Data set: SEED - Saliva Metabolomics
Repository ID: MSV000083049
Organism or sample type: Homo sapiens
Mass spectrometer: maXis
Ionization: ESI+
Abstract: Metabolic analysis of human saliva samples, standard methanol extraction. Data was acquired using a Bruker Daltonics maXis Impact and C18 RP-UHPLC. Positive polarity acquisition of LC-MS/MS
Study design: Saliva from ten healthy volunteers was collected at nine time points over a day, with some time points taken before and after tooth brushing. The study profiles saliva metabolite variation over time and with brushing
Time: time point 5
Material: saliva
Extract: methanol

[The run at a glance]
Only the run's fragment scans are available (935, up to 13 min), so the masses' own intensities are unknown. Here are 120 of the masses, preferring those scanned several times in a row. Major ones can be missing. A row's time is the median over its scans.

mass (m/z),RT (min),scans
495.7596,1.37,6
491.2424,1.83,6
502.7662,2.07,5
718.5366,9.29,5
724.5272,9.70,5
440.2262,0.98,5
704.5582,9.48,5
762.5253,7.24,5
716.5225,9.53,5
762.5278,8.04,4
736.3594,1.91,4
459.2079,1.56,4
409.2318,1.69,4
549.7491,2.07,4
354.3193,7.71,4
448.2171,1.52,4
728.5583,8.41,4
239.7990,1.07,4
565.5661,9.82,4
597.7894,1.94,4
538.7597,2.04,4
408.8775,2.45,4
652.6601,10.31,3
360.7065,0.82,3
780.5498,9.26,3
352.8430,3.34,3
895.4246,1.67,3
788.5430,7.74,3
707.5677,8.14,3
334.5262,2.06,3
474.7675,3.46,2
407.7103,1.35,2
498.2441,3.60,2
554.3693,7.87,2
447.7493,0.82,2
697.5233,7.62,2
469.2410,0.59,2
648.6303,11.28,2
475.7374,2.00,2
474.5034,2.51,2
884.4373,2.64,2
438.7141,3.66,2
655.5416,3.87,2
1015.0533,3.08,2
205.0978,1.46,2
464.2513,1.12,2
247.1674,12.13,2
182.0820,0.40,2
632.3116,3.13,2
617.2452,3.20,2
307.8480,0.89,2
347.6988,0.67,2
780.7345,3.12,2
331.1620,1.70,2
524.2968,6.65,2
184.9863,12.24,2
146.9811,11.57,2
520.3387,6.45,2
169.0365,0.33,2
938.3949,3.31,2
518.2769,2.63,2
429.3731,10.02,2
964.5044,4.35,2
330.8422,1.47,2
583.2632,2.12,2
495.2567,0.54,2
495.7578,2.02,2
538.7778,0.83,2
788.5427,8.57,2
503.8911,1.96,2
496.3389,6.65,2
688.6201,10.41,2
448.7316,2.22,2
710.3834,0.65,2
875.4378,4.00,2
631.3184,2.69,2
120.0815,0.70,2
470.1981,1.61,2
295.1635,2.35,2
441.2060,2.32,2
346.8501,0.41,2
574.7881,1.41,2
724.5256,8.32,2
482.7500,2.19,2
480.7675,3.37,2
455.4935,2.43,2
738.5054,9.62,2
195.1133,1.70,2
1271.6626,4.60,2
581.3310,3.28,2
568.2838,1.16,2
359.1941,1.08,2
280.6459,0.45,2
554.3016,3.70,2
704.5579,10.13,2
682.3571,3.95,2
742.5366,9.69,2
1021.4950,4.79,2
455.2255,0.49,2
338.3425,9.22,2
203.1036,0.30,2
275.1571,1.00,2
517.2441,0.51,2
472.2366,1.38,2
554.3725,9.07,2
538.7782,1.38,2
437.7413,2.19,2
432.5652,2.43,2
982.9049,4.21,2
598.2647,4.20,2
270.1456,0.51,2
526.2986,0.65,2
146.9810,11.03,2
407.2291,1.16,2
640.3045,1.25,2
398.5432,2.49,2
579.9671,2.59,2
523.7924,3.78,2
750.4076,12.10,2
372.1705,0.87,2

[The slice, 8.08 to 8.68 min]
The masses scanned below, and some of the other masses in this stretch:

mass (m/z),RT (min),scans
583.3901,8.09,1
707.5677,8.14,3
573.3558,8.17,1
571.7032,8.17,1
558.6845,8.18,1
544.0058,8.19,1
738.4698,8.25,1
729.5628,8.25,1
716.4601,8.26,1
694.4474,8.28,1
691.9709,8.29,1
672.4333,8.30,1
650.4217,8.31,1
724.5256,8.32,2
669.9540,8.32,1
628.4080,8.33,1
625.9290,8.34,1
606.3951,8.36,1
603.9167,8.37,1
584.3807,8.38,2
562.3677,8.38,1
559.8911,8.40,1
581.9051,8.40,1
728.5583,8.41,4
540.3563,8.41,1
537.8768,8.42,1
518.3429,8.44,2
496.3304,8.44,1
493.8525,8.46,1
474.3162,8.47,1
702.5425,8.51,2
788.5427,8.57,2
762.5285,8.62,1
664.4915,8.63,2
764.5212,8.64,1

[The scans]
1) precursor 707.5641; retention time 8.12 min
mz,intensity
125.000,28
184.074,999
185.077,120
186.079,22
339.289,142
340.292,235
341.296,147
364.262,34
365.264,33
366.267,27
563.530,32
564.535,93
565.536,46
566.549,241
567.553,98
Tentative composition C38H80N2O7P+. A better scan would help confirm this. Estimated probability 0.82.
Peak formulas, by exact mass: 566.549 = C36H72NO3+ loss of C2H8NO4P | 339.289 = C21H39O3+ | 184.074 = C5H15NO4P+

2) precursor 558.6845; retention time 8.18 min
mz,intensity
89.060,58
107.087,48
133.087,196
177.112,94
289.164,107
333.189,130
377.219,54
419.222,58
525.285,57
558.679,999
Low-mass fragments fit 107.087 C8H11+, 89.060 C4H9O2+. Possible markers: 89.060 (polyethylene glycol unit). No formula scored well. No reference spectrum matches.

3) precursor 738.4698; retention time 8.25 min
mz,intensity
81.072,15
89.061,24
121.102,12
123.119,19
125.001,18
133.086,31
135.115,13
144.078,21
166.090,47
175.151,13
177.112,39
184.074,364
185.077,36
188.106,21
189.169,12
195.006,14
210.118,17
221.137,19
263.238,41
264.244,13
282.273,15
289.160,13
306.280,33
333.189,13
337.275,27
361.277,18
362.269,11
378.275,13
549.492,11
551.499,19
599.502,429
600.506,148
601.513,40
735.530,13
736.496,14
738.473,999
A weak lead: PS 34:4, C40H70NO10P, [M+H-H2O]+. Estimated probability 0.59.
Peak formulas, by exact mass: 738.473 = precursor | 361.277 = C23H37O3+ | 337.275 = C21H37O3+ | 306.280 = C20H36NO+ | 263.238 = C18H31O+ | 188.106 = C12H14NO+ | 184.074 = C5H15NO4P+ | 125.001 = C2H6O4P+ | 123.119 = C9H15+

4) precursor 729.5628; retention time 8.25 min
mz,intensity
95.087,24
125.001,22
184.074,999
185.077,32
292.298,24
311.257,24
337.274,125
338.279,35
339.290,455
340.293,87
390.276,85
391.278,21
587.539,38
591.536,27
Tentative composition C41H79NO7P+. What was isolated is the M+1 isotope of that ion. Estimated probability 0.86.

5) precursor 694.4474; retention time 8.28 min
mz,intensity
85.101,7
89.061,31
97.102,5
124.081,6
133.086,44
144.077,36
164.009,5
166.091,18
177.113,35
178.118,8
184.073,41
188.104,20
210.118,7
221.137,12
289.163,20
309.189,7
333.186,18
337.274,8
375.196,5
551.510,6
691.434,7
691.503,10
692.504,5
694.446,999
phosphatidylcholine; PC 30:6; C38H64NO8P; [M+H]+.
Peak formulas, by exact mass: 694.446 = precursor | 337.274 = C21H37O3+ | 309.189 = C21H25O2+ | 184.073 = C5H15NO4P+ | 97.102 = C7H13+ | 85.101 = C6H13+

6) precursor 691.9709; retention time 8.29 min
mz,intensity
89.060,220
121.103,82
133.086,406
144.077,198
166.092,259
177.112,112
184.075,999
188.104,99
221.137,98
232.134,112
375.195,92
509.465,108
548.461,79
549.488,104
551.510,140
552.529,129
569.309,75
Low-mass fragments fit 121.103 C9H13+, 89.060 C4H9O2+. Possible markers: 89.060 (polyethylene glycol unit). No formula scored well. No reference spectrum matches.

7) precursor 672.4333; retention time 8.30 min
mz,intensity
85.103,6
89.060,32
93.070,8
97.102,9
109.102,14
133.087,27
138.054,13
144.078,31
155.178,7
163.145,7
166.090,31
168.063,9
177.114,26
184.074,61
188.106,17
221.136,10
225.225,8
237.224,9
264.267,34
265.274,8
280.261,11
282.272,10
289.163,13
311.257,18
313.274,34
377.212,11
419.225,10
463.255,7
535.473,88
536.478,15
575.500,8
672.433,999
Low-mass fragments fit 109.102 C8H13+, 97.102 C7H13+, 89.060 C4H9O2+, 85.103 C6H13+. Possible markers: 89.060 (polyethylene glycol unit). No formula scored well. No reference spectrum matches.

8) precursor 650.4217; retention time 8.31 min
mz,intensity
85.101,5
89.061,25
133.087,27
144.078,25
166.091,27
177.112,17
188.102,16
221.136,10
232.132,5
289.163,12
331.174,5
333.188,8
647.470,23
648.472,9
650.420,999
Low-mass fragments fit 89.061 C4H9O2+, 85.101 C6H13+. Possible markers: 89.061 (polyethylene glycol unit). No formula scored well. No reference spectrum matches.

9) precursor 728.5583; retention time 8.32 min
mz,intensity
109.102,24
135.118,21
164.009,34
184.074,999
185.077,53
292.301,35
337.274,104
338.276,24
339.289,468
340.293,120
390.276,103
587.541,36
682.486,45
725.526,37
The ion is C41H79NO7P+. Estimated probability 0.98.
Peak formulas, by exact mass: 390.276 = C20H41NO4P+ | 339.289 = C21H39O3+ | 337.274 = C21H37O3+ | 184.074 = C5H15NO4P+

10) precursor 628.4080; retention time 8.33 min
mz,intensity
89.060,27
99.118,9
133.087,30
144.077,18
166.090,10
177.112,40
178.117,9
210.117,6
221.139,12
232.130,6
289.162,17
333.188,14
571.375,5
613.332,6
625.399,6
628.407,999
Low-mass fragments fit 99.118 C7H15+, 89.060 C4H9O2+. Possible markers: 89.060 (polyethylene glycol unit). No formula scored well. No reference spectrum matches.

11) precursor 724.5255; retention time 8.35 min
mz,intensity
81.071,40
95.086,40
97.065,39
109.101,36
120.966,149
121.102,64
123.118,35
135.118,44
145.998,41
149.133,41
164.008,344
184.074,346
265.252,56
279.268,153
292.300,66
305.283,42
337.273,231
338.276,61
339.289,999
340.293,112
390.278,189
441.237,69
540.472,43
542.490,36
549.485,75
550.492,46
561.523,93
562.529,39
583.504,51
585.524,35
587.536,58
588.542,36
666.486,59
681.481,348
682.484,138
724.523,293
Tentative composition C39H76NNaO7P+. Estimated probability 0.69.
Peak formulas, by exact mass: 724.523 = precursor | 681.481 = C37H71NaO7P+ loss of C2H5N | 441.237 = C21H39NaO6P+ | 164.008 = C2H8NNaO4P+ | 149.133 = C11H17+ | 145.998 = C2H6NNaO3P+ | 135.118 = C10H15+ | 121.102 = C9H13+ | 95.086 = C7H11+

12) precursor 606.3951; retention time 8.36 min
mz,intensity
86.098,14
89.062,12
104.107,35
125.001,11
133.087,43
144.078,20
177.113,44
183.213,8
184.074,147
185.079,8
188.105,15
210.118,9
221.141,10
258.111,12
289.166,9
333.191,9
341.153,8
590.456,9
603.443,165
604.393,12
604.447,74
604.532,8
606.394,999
Low-mass fragments fit 104.107 C5H14NO+, 89.062 C4H9O2+, 86.098 C5H12N+. Possible markers: 104.107 (choline). No formula scored well. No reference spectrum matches.

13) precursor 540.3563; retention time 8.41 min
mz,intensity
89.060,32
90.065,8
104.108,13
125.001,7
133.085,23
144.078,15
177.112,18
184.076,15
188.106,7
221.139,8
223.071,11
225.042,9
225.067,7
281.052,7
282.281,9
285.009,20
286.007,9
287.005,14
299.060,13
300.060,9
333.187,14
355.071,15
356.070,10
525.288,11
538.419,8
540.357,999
Low-mass fragments fit 104.108 C5H14NO+, 89.060 C4H9O2+. Possible markers: 104.108 (choline), 89.060 (polyethylene glycol unit). No formula scored well. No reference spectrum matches.

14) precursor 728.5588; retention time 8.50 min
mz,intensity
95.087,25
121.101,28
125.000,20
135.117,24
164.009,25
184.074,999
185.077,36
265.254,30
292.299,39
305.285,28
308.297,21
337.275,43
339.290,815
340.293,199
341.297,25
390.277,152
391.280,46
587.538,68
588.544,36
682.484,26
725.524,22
The ion is C41H79NO7P+. Estimated probability 0.98.
Peak formulas, by exact mass: 339.290 = C21H39O3+ | 337.275 = C21H37O3+ | 184.074 = C5H15NO4P+

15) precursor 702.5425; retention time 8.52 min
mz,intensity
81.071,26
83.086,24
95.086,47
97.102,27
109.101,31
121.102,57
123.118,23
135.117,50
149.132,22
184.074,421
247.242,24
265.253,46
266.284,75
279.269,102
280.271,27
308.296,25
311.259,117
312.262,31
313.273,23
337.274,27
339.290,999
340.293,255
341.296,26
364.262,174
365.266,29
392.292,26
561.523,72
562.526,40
The ion is C39H77NO7P+. Estimated probability 1.00.
Peak formulas, by exact mass: 561.523 = C37H69O3+ loss of C2H8NO4P | 339.290 = C21H39O3+ | 311.259 = C19H35O3+ | 279.269 = C19H35O+ | 266.284 = C18H36N+ | 265.253 = C18H33O+ | 184.074 = C5H15NO4P+ | 135.117 = C10H15+ | 121.102 = C9H13+ | 95.086 = C7H11+

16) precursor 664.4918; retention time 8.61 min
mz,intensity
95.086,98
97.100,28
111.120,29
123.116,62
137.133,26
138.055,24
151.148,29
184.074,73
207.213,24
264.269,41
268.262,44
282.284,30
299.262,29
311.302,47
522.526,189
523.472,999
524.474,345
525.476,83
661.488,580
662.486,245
The ion is C35H71NO8P+. Estimated probability 0.99.
Peak formulas, by exact mass: 523.472 = C33H63O4+ loss of C2H8NO4P | 522.526 = C34H68NO2+ loss of CH3O6P | 268.262 = C17H34NO+ | 264.269 = C18H34N+ | 184.074 = C5H15NO4P+ | 123.116 = C9H15+ | 95.086 = C7H11+

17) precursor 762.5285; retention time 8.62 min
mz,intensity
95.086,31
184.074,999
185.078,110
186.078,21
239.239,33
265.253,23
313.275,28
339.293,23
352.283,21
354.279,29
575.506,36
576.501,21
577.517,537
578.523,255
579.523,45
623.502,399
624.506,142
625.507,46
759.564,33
Lipid: PS 34:1 (C40H76NO10P, [M+H]+).
Peak formulas, by exact mass: 623.502 = C34H72O7P+ loss of C6H5NO3

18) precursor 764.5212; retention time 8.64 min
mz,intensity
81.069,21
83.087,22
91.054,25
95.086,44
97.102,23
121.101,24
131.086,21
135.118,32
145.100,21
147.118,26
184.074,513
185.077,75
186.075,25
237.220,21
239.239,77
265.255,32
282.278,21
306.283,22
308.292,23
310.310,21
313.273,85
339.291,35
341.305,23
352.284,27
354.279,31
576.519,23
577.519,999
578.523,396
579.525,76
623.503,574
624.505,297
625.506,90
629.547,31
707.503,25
Tentative composition C43H75NO8P+. Estimated probability 0.56.
Peak formulas, by exact mass: 313.273 = C19H37O3+ | 239.239 = C16H31O+ | 95.086 = C7H11+

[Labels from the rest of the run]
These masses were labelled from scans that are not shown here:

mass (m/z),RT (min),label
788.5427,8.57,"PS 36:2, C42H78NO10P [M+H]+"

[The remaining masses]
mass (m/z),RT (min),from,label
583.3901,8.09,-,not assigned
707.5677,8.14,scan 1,tentatively C38H80N2O7P+
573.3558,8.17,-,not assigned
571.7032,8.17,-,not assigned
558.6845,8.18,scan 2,not assigned
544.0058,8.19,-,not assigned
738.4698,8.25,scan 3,"tentatively PS 34:4, C40H70NO10P [M+H-H2O]+, though it lies in a PEG-type series"
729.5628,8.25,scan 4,perhaps an isotope peak of C41H79NO7P+
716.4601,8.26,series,"probably a PEG-type polymer or detergent, in a series 44.026 Da apart in neutral mass"
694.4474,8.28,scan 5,"PC 30:6, C38H64NO8P [M+H]+, though it lies in a PEG-type series"
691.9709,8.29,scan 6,not assigned
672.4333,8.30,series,"probably a PEG-type polymer or detergent, in a series 44.026 Da apart in neutral mass"
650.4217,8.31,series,"probably a PEG-type polymer or detergent, in a series 44.026 Da apart in neutral mass"
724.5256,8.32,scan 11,tentatively C39H76NNaO7P+
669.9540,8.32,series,"probably a PEG-type polymer or detergent, in a series 44.026 Da apart in neutral mass"
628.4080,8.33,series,"probably a PEG-type polymer or detergent, in a series 44.026 Da apart in neutral mass"
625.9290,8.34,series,"probably a PEG-type polymer or detergent, in a series 44.026 Da apart in neutral mass"
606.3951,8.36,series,"probably a PEG-type polymer or detergent, in a series 44.026 Da apart in neutral mass"
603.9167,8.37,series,"probably a PEG-type polymer or detergent, in a series 44.026 Da apart in neutral mass"
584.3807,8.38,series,"probably a PEG-type polymer or detergent, in a series 44.026 Da apart in neutral mass"
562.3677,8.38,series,"probably a PEG-type polymer or detergent, in a series 44.026 Da apart in neutral mass"
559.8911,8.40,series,"probably a PEG-type polymer or detergent, in a series 44.026 Da apart in neutral mass"
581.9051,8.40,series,"probably a PEG-type polymer or detergent, in a series 44.026 Da apart in neutral mass"
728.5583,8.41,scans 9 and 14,C41H79NO7P+
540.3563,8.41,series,"probably a PEG-type polymer or detergent, in a series 44.026 Da apart in neutral mass"
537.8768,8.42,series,"probably a PEG-type polymer or detergent, in a series 44.026 Da apart in neutral mass"
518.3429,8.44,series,"probably a PEG-type polymer or detergent, in a series 44.026 Da apart in neutral mass"
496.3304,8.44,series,"probably a PEG-type polymer or detergent, in a series 44.026 Da apart in neutral mass"
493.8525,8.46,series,"probably a PEG-type polymer or detergent, in a series 44.026 Da apart in neutral mass"
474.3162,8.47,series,"probably a PEG-type polymer or detergent, in a series 44.026 Da apart in neutral mass"
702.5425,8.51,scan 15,C39H77NO7P+
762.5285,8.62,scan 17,"PS 34:1, C40H76NO10P [M+H]+"
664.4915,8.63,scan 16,C35H71NO8P+
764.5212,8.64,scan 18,tentatively C43H75NO8P+